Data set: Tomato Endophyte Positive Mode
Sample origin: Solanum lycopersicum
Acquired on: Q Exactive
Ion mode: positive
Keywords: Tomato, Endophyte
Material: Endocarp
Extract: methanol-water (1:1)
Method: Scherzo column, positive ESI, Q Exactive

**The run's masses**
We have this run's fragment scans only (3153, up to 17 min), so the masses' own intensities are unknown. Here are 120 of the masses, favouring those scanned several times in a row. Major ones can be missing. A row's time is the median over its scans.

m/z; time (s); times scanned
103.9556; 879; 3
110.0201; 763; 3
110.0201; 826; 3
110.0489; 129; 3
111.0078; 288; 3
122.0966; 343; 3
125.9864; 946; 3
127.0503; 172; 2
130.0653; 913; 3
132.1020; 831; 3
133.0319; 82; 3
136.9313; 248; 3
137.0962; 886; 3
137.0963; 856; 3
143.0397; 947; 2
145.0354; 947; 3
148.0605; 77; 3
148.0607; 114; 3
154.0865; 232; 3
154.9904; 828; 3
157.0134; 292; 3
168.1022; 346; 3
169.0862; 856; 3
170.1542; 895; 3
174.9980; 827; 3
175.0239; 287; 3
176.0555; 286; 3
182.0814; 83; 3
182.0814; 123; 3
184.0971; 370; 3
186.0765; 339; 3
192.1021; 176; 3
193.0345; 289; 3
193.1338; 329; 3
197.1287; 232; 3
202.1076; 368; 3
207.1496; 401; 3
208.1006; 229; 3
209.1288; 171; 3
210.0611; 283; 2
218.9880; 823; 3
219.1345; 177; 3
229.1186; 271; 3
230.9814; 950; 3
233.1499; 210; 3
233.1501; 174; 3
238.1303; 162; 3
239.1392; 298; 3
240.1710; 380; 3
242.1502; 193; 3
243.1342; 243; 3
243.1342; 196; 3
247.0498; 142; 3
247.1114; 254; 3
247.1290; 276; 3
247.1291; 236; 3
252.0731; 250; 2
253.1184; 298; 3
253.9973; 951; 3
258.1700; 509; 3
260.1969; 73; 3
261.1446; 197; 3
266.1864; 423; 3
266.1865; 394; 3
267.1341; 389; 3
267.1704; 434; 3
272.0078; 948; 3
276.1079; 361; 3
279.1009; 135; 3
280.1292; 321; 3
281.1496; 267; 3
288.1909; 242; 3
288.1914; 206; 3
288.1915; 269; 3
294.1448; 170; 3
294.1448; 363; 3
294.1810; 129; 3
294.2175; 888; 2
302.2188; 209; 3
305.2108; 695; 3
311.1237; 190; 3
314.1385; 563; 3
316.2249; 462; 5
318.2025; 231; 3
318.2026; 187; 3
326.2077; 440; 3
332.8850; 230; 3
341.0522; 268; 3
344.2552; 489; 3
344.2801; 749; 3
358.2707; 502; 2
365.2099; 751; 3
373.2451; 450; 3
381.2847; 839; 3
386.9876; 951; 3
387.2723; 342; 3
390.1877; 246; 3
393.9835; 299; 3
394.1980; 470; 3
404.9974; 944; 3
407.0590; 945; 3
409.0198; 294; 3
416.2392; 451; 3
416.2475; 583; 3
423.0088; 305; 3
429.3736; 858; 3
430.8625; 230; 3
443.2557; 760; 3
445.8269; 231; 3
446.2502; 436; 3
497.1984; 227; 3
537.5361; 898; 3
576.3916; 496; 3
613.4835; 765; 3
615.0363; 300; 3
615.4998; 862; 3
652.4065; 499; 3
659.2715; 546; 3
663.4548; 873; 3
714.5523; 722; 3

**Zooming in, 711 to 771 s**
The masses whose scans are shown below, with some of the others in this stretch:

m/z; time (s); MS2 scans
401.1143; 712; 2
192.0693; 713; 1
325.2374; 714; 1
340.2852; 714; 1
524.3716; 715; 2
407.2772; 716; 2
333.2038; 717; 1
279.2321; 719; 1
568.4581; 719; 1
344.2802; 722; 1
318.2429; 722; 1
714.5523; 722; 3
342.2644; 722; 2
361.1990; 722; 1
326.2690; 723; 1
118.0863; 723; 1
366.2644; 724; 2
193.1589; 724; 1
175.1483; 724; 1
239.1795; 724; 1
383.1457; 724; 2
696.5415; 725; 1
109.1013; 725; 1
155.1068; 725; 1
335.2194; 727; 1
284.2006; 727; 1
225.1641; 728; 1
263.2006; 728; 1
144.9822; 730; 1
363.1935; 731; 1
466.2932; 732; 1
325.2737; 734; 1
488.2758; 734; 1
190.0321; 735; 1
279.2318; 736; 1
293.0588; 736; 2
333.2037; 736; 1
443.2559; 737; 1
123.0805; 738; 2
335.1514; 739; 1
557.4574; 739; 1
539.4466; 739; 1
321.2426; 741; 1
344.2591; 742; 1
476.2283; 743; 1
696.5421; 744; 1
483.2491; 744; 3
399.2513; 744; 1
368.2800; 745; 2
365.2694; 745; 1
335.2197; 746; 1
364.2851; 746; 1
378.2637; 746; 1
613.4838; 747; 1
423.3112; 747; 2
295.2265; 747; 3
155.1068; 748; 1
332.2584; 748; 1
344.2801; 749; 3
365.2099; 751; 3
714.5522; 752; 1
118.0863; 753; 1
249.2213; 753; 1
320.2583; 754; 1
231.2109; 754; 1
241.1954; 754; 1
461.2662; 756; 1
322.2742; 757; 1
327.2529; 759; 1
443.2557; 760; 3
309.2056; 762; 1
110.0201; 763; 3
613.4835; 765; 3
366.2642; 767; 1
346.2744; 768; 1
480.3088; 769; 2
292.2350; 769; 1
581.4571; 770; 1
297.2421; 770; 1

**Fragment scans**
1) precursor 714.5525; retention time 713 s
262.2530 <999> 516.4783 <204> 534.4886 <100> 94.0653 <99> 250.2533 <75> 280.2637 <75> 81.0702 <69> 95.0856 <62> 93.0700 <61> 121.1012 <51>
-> A weak lead: HexCer 34:2;O3, C40H75NO9, [M+H]+. Confidence 0.62.
Peak assignments:
  534.4886 C34H64NO3+
  516.4783 C34H62NO2+
  280.2637 C18H34NO+
  262.2530 C18H32N+
  250.2533 C17H32N+
  121.1012 C9H13+
  95.0856 C7H11+
  94.0653 C6H8N+
  93.0700 C7H9+
  81.0702 C6H9+

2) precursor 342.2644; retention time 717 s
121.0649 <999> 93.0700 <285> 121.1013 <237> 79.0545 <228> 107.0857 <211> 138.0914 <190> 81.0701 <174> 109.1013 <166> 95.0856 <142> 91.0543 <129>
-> Tentative composition C19H36NO4+. Confidence 0.84.
Peak assignments:
  138.0914 C8H12NO+
  121.1013 C9H13+
  121.0649 C8H9O+
  109.1013 C8H13+
  107.0857 C8H11+
  95.0856 C7H11+
  93.0700 C7H9+
  91.0543 C7H7+
  81.0701 C6H9+
  79.0545 C6H7+

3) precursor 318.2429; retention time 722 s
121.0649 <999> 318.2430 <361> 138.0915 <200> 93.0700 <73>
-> Ion formula C20H32NO2+; adduct and structure open. Confidence 1.00.
Peak assignments:
  318.2430 precursor
  138.0915 C8H12NO+
  121.0649 C8H9O+
  93.0700 C7H9+

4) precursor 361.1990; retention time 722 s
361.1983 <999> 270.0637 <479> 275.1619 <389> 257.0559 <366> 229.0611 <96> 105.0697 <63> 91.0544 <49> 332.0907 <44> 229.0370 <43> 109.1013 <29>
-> Tentative composition C19H30NaO5+.

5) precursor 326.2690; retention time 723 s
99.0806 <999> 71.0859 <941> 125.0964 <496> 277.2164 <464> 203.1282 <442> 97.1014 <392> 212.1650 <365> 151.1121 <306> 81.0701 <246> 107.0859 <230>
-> Ion formula C19H36NO3+; adduct and structure open. Confidence 0.99.
Peak assignments:
  277.2164 C18H29O2+
  212.1650 C12H22NO2+
  151.1121 C10H15O+
  125.0964 C8H13O+
  107.0859 C8H11+
  99.0806 C6H11O+
  97.1014 C7H13+
  81.0701 C6H9+
  71.0859 C5H11+

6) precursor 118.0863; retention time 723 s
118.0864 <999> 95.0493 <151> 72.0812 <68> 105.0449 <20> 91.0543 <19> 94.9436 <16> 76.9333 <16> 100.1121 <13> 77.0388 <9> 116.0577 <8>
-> Tentative composition C5H12NO2+. The call may need more than this one scan.

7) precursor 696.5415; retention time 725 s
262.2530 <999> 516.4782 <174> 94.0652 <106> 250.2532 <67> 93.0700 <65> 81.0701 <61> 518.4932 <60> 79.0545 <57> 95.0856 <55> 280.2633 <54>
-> This mass peaks at the same time as that of scan 1, and the two masses fit one molecule, C40H75NO9, as [M+H]+ there and [M+H-H2O]+ here. Going by this scan only: A weak lead: HexCer 34:3;O2, C40H73NO8, [M+H]+. Confidence 0.56.
Peak assignments:
  518.4932 C34H64NO2+
  516.4782 C34H62NO2+
  280.2633 C18H34NO+
  262.2530 C18H32N+
  250.2532 C17H32N+
  95.0856 C7H11+
  94.0652 C6H8N+
  93.0700 C7H9+
  81.0701 C6H9+
  79.0545 C6H7+

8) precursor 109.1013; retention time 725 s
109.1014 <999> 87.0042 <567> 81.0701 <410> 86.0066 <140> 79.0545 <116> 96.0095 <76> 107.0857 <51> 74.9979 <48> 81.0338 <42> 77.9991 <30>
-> Ion formula C8H13+; adduct and structure open.

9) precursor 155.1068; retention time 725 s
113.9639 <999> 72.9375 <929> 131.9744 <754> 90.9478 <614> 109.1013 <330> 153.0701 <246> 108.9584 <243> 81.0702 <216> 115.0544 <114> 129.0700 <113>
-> Likely formula C9H14O2 ([M+H]+, ion C9H15O2+). Much of the strong signal is not assigned to this ion.

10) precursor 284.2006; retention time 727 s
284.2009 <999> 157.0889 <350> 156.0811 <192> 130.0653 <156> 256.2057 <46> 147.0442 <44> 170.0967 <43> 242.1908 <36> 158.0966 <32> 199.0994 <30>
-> Likely formula C19H25NO ([M+H]+, ion C19H26NO+). Confidence 0.92.
Peak assignments:
  284.2009 precursor
  256.2057 C18H26N+ (CO lost)
  242.1908 C17H24N+ (C2H2O lost)
  170.0967 C12H12N+
  158.0966 C11H12N+
  157.0889 C11H11N+•
  156.0811 C11H10N+
  130.0653 C9H8N+

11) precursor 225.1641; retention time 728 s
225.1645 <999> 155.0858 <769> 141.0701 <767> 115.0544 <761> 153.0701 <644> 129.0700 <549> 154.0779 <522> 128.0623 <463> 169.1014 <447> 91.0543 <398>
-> Ion formula C17H21+; adduct and structure open. Confidence 1.00.
Peak assignments:
  225.1645 precursor
  169.1014 C13H13+ (C4H8 lost)
  155.0858 C12H11+ (C5H10 lost)
  154.0779 C12H10+•
  153.0701 C12H9+ (C5H12 lost)
  141.0701 C11H9+ (C6H12 lost)
  129.0700 C10H9+ (C7H12 lost)
  128.0623 C10H8+•
  115.0544 C9H7+
  91.0543 C7H7+

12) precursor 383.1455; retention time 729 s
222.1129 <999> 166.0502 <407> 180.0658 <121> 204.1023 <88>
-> Likely formula C17H22N2O8 ([M+H]+, ion C17H23N2O8+). Confidence 0.98.
Peak assignments:
  222.1129 C12H16NO3+
  204.1023 C12H14NO2+
  180.0658 C9H10NO3+
  166.0502 C8H8NO3+

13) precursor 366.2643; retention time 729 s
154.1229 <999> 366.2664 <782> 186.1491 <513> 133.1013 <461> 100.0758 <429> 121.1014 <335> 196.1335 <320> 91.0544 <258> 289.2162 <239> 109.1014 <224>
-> Ion formula C21H36NO4+; adduct and structure open. Confidence 0.98.
Peak assignments:
  366.2664 precursor
  289.2162 C19H29O2+ (C2H7NO2 lost)
  196.1335 C11H18NO2+
  186.1491 C10H20NO2+
  154.1229 C9H16NO+
  133.1013 C10H13+
  121.1014 C9H13+
  109.1014 C8H13+
  100.0758 C5H10NO+
  91.0544 C7H7+

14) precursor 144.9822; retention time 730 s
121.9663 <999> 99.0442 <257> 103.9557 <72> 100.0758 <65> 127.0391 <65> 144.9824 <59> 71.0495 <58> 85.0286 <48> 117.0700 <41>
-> Likely inorganic or metal-containing ion. A better scan would help confirm this. Confidence 0.78.

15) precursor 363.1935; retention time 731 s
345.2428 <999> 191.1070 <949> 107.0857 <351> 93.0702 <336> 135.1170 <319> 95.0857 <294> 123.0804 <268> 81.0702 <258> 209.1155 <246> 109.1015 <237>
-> Tentative composition C22H28NaO3+. This ion alone may not settle the call. Confidence 0.87.
Peak assignments:
  209.1155 C10H18NaO3+
  191.1070 C12H15O2+
  135.1170 C10H15+
  123.0804 C8H11O+
  109.1015 C8H13+
  107.0857 C8H11+
  95.0857 C7H11+
  93.0702 C7H9+
  81.0702 C6H9+

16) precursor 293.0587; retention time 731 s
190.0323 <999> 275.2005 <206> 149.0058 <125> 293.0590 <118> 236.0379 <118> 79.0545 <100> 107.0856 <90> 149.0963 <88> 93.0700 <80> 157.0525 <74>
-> Formula candidates: C13H13N2O4S+ 0.61. Top candidate: [M+H]+ of C13H12N2O4S. Assuming C13H13N2O4S+: fragments: 236.0379 C11H10NO3S+, 190.0323 C10H8NOS+, 149.0963 C10H13O+, 149.0058 C8H5OS+, 93.0700 C7H9+, 79.0545 C6H7+.

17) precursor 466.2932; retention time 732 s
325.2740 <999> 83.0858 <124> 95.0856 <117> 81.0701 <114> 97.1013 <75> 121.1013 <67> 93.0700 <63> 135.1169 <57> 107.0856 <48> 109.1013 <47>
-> Level 3: LPE 17:1 | C22H44NO7P | [M+H]+.
Peak assignments:
  325.2740 C20H37O3+
  135.1169 C10H15+
  121.1013 C9H13+
  109.1013 C8H13+
  107.0856 C8H11+
  97.1013 C7H13+
  95.0856 C7H11+
  93.0700 C7H9+
  83.0858 C6H11+
  81.0701 C6H9+

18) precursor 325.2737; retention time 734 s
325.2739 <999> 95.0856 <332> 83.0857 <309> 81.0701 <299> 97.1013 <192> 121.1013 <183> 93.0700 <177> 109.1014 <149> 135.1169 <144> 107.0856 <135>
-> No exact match. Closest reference: MG 16:1 ([M+H-H2O]+ 311.2581), shifted by +14.0157 (+CH2). 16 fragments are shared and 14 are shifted. That gives C20H37O3+. Probably one more CH2 (methylated form or homolog); the site is not known. The scaffold is a hypothesis.
Peak assignments:
  325.2739 precursor
  135.1169 C10H15+
  121.1013 C9H13+
  109.1014 C8H13+
  107.0856 C8H11+
  97.1013 C7H13+
  95.0856 C7H11+
  93.0700 C7H9+
  83.0857 C6H11+
  81.0701 C6H9+

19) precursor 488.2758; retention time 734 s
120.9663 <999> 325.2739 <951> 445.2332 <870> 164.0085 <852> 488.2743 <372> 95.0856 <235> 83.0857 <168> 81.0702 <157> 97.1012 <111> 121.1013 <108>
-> Elutes with scan 17, and the two masses fit one molecule, C22H44NO7P, as [M+H]+ there and [M+Na]+ here. So this ion is probably C22H44NNaO7P+.
Peak assignments:
  488.2743 precursor
  445.2332 C20H39NaO7P+ (C2H5N lost)
  325.2739 C20H37O3+
  164.0085 C2H8NNaO4P+
  121.1013 C9H13+
  97.1012 C7H13+
  95.0856 C7H11+
  83.0857 C6H11+
  81.0702 C6H9+

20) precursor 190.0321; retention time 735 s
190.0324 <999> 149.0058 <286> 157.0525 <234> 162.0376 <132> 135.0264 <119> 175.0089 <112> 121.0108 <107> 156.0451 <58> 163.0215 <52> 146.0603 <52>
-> Ion formula C10H8NOS+; adduct and structure open. Confidence 0.99.
Peak assignments:
  190.0324 precursor
  175.0089 C9H5NOS+•
  163.0215 C9H7OS+ (HCN lost)
  162.0376 C9H8NS+ (CO lost)
  157.0525 C10H7NO+•
  156.0451 C10H6NO+ (H2S lost)
  149.0058 C8H5OS+ (C2H3N lost)
  146.0603 C9H8NO+ (CS lost)
  135.0264 C8H7S+ (C2HNO lost)
  121.0108 C7H5S+ (C3H3NO lost)

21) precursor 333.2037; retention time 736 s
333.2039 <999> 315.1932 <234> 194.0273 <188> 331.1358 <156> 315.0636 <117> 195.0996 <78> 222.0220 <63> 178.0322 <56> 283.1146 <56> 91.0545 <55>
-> Likely formula C18H30O4 ([M+Na]+, ion C18H30NaO4+).

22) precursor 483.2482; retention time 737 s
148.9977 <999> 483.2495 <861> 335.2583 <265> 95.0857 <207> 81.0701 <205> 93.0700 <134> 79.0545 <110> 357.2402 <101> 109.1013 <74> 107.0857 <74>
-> Tentative composition C23H41NaO7P+. Confidence 0.58.
Peak assignments:
  483.2495 precursor
  335.2583 C21H35O3+
  148.9977 C2H7NaO4P+
  109.1013 C8H13+
  107.0857 C8H11+
  95.0857 C7H11+
  93.0700 C7H9+
  81.0701 C6H9+
  79.0545 C6H7+
Candidates for C23H41O7P [M+Na]+, with the chance of each:
  CCC=CCC=CCC=CCCCCCCCC(=O)OCC(O)COP(=O)(O)OCC (0.47)
  other (0.53)

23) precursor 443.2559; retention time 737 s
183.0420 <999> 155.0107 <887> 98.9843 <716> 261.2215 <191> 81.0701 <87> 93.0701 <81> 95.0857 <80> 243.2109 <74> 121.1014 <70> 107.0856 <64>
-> Formula candidates: C23H40O6P+ 0.59. Top candidate: [M+H]+ of C23H39O6P. Assuming C23H40O6P+: fragments: 261.2215 C18H29O+, 243.2109 C18H27+, 183.0420 C5H12O5P+, 155.0107 C3H8O5P+, 121.1014 C9H13+, 107.0856 C8H11+, 98.9843 H4O4P+, 95.0857 C7H11+, 93.0701 C7H9+, 81.0701 C6H9+.

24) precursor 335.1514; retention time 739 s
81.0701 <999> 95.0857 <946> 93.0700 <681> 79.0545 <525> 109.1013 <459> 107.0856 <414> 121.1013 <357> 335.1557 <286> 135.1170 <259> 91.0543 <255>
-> Formula candidates: C19H19N4O2+ 0.09. Small ions: 135.1170 C10H15+, 121.1013 C9H13+, 109.1013 C8H13+, 107.0856 C8H11+, 95.0857 C7H11+, 93.0700 C7H9+, 91.0543 C7H7+, 81.0701 C6H9+, 79.0545 C6H7+. Commonly read as 91.0543 (benzyl or tropylium), though other structures fit.

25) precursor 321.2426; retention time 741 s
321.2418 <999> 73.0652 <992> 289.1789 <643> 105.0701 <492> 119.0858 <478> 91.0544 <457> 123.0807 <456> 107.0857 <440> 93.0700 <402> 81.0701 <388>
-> Likely formula C20H32O3 ([M+H]+, ion C20H33O3+). Confidence 0.76.
Peak assignments:
  321.2418 precursor
  123.0807 C8H11O+
  119.0858 C9H11+
  107.0857 C8H11+
  105.0701 C8H9+
  93.0700 C7H9+
  91.0544 C7H7+
  81.0701 C6H9+
  73.0652 C4H9O+

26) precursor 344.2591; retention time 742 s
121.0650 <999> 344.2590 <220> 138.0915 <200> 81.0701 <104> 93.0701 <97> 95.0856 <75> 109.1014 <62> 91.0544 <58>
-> A weak lead: FA 14:2 amide of tyramine, C22H33NO2, [M+H]+. Confidence 0.61.
Peak assignments:
  344.2590 precursor
  138.0915 C8H12NO+
  121.0650 C8H9O+
  109.1014 C8H13+
  95.0856 C7H11+
  93.0701 C7H9+
  91.0544 C7H7+
  81.0701 C6H9+

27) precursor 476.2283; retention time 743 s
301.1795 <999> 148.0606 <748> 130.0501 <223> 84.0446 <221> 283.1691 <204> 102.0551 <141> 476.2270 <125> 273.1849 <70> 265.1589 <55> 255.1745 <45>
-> Ion formula C25H34NO8+; adduct and structure open. Confidence 0.92.
Peak assignments:
  476.2270 precursor
  301.1795 C19H25O3+
  283.1691 C19H23O2+
  273.1849 C18H25O2+
  265.1589 C19H21O+
  255.1745 C18H23O+
  148.0606 C5H10NO4+
  130.0501 C5H8NO3+
  102.0551 C4H8NO2+
  84.0446 C4H6NO+

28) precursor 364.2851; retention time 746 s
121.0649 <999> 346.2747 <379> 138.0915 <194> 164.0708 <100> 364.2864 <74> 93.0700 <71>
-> Likely formula C22H37NO3 ([M+H]+, ion C22H38NO3+). Confidence 0.98.
Peak assignments:
  364.2864 precursor
  346.2747 C22H36NO2+ (H2O lost)
  164.0708 C9H10NO2+
  138.0915 C8H12NO+
  121.0649 C8H9O+
  93.0700 C7H9+
Candidates for C22H37NO3 [M+H]+, with the chance of each:
  3-hydroxytetradecanoyl tyramine, CCCCCCCCCCCC(O)CC(=O)NCCc1ccc(O)cc1 (in silico) (0.07)
  CCCCCCC(O)CCCCCCC(=O)NCCc1ccc(O)cc1 (in silico) (0.04)
  other (0.89)

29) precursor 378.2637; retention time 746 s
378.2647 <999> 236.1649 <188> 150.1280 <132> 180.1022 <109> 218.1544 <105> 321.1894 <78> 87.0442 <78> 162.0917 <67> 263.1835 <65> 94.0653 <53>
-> Ion formula C22H36NO4+; adduct and structure open. Confidence 0.99.
Peak assignments:
  378.2647 precursor
  236.1649 C14H22NO2+
  218.1544 C14H20NO+
  180.1022 C10H14NO2+
  162.0917 C10H12NO+
  150.1280 C10H16N+
  94.0653 C6H8N+
  87.0442 C4H7O2+

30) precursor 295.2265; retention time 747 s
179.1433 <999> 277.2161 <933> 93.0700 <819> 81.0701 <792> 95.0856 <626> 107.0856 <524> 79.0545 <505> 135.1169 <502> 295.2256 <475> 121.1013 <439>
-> A weak lead: FA 18:3;O, C18H30O3, [M+H]+. Confidence 0.54.
Peak assignments:
  295.2256 precursor
  277.2161 C18H29O2+ (H2O lost)
  179.1433 C12H19O+
  135.1169 C10H15+
  121.1013 C9H13+
  107.0856 C8H11+
  95.0856 C7H11+
  93.0700 C7H9+
  81.0701 C6H9+
  79.0545 C6H7+

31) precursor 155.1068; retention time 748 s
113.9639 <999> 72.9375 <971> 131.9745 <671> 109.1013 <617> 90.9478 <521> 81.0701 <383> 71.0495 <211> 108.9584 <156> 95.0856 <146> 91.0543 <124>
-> Likely formula C9H14O2 ([M+H]+, ion C9H15O2+). Much of the strong signal is not assigned to this ion.

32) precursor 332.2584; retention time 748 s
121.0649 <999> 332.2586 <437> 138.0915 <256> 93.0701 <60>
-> Ion formula C21H34NO2+; adduct and structure open. Confidence 0.98.
Peak assignments:
  332.2586 precursor
  138.0915 C8H12NO+
  121.0649 C8H9O+
  93.0701 C7H9+

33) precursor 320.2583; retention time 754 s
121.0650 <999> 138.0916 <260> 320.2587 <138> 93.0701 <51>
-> C20H33NO2, [M+H]+, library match (level 2). SMILES CCCCCCCCCCCC(=O)NCCc1ccc(O)cc1 Chain isomers are possible.
Peak assignments:
  320.2587 precursor
  138.0916 C8H12NO+
  121.0650 C8H9O+
  93.0701 C7H9+

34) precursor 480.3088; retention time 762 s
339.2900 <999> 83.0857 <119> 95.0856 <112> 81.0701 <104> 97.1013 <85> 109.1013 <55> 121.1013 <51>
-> lysophosphatidylethanolamine; LPE 18:1; C23H46NO7P; [M+H]+.
Peak assignments:
  339.2900 C21H39O3+
  121.1013 C9H13+
  109.1013 C8H13+
  97.1013 C7H13+
  95.0856 C7H11+
  83.0857 C6H11+
  81.0701 C6H9+

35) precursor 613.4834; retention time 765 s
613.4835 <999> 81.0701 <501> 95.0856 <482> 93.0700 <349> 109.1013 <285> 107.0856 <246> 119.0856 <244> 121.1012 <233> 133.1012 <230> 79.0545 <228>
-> Ion formula C39H65O5+; adduct and structure open. Confidence 1.00.
Peak assignments:
  613.4835 precursor
  133.1012 C10H13+
  121.1012 C9H13+
  119.0856 C9H11+
  109.1013 C8H13+
  107.0856 C8H11+
  95.0856 C7H11+
  93.0700 C7H9+
  81.0701 C6H9+
  79.0545 C6H7+

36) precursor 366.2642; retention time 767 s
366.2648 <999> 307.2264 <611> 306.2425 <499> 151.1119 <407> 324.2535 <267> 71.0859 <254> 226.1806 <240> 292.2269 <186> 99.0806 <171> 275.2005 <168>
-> Ion formula C21H36NO4+; adduct and structure open. Confidence 0.99.
Peak assignments:
  366.2648 precursor
  324.2535 C19H34NO3+ (C2H2O lost)
  307.2264 C19H31O3+ (C2H5NO lost)
  306.2425 C19H32NO2+ (C2H4O2 lost)
  292.2269 C18H30NO2+ (C3H6O2 lost)
  275.2005 C18H27O2+ (C3H9NO2 lost)
  226.1806 C13H24NO2+
  151.1119 C10H15O+
  99.0806 C6H11O+
  71.0859 C5H11+

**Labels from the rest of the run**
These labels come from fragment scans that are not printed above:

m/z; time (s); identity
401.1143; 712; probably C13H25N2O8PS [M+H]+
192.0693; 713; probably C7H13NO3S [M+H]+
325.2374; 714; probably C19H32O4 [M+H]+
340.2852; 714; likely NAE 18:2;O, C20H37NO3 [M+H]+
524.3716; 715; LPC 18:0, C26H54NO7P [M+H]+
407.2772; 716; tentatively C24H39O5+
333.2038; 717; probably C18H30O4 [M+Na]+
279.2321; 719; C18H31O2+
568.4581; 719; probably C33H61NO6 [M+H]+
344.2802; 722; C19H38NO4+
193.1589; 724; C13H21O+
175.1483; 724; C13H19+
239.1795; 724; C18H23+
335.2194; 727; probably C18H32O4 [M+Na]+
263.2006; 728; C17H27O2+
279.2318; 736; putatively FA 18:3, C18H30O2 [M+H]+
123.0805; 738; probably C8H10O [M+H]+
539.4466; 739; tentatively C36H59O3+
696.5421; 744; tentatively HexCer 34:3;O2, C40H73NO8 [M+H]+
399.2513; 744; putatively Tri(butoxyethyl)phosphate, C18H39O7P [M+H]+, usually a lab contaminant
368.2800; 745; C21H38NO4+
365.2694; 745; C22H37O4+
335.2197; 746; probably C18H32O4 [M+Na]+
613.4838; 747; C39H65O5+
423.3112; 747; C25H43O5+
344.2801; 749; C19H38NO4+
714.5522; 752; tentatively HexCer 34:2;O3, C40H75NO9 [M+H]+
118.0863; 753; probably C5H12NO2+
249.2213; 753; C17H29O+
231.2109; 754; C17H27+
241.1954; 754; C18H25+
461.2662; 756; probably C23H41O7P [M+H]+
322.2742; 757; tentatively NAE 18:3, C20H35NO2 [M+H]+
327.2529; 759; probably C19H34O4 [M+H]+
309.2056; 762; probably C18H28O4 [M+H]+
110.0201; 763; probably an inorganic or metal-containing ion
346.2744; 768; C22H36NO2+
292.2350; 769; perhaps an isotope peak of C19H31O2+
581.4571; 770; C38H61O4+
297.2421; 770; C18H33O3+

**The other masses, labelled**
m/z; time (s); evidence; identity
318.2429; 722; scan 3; C20H32NO2+
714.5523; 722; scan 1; tentatively HexCer 34:2;O3, C40H75NO9 [M+H]+
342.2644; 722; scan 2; tentatively C19H36NO4+
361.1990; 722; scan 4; tentatively C19H30NaO5+
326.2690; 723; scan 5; C19H36NO3+
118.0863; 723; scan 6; tentatively C5H12NO2+
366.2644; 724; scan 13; C21H36NO4+
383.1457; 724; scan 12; probably C17H22N2O8 [M+H]+
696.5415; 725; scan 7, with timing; tentatively HexCer 34:3;O2, C40H73NO8 [M+H]+, though it may just be [M+H-H2O]+ of the molecule that gives 714.5523 (tentatively HexCer 34:2;O3)
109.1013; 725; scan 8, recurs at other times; probably C8H13+ (perhaps background, or a peak's tail)
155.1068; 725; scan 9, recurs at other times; probably C9H14O2 [M+H]+ (the spectrum may be mixed) (perhaps background, or a peak's tail)
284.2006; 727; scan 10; probably C19H25NO [M+H]+
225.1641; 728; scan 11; C17H21+
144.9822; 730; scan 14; probably an inorganic or metal-containing ion
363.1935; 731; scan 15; tentatively C22H28NaO3+
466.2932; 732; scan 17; LPE 17:1, C22H44NO7P [M+H]+
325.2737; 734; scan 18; C20H37O3+
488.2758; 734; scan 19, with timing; probably [M+Na]+ of the molecule that gives 466.2932 (LPE 17:1)
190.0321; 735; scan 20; C10H8NOS+
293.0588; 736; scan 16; not assigned
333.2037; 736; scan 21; probably C18H30O4 [M+Na]+
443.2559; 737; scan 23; not assigned
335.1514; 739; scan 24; not assigned
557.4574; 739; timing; probably [2M+H]+ of the molecule that gives 279.2318 (putatively FA 18:3)
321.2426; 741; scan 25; probably C20H32O3 [M+H]+
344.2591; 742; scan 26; tentatively FA 14:2 amide of tyramine, C22H33NO2 [M+H]+
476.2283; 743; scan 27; C25H34NO8+
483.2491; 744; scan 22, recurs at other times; tentatively C23H41NaO7P+ (perhaps background, or a peak's tail)
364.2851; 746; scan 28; probably C22H37NO3 [M+H]+
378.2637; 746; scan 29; C22H36NO4+
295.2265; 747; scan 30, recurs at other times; tentatively FA 18:3;O, C18H30O3 [M+H]+ (perhaps background, or a peak's tail)
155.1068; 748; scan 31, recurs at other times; probably C9H14O2 [M+H]+ (the spectrum may be mixed) (perhaps background, or a peak's tail)
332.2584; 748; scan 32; C21H34NO2+
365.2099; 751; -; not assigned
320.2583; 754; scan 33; putatively CCCCCCCCCCCC(=O)NCCc1ccc(O)cc1 or an isomer, C20H33NO2 [M+H]+
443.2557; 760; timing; probably [M+H-H2O]+ of the molecule that gives 461.2662 (C23H41O7P)
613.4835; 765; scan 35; C39H65O5+
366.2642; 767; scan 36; C21H36NO4+
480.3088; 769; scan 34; LPE 18:1, C23H46NO7P [M+H]+

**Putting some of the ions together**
- At 732 s, 2 masses probably come from one molecule, LPE 17:1 (C22H44NO7P): 466.2932 [M+H]+ and 488.2758 [M+Na]+.
- At 736 s, 2 masses probably come from one molecule, putatively FA 18:3 (C18H30O2): 279.2318 [M+H]+ and 557.4574 [2M+H]+.
- At 756 s, 2 masses probably come from one molecule, C23H41O7P: 461.2662 [M+H]+ and 443.2557 [M+H-H2O]+.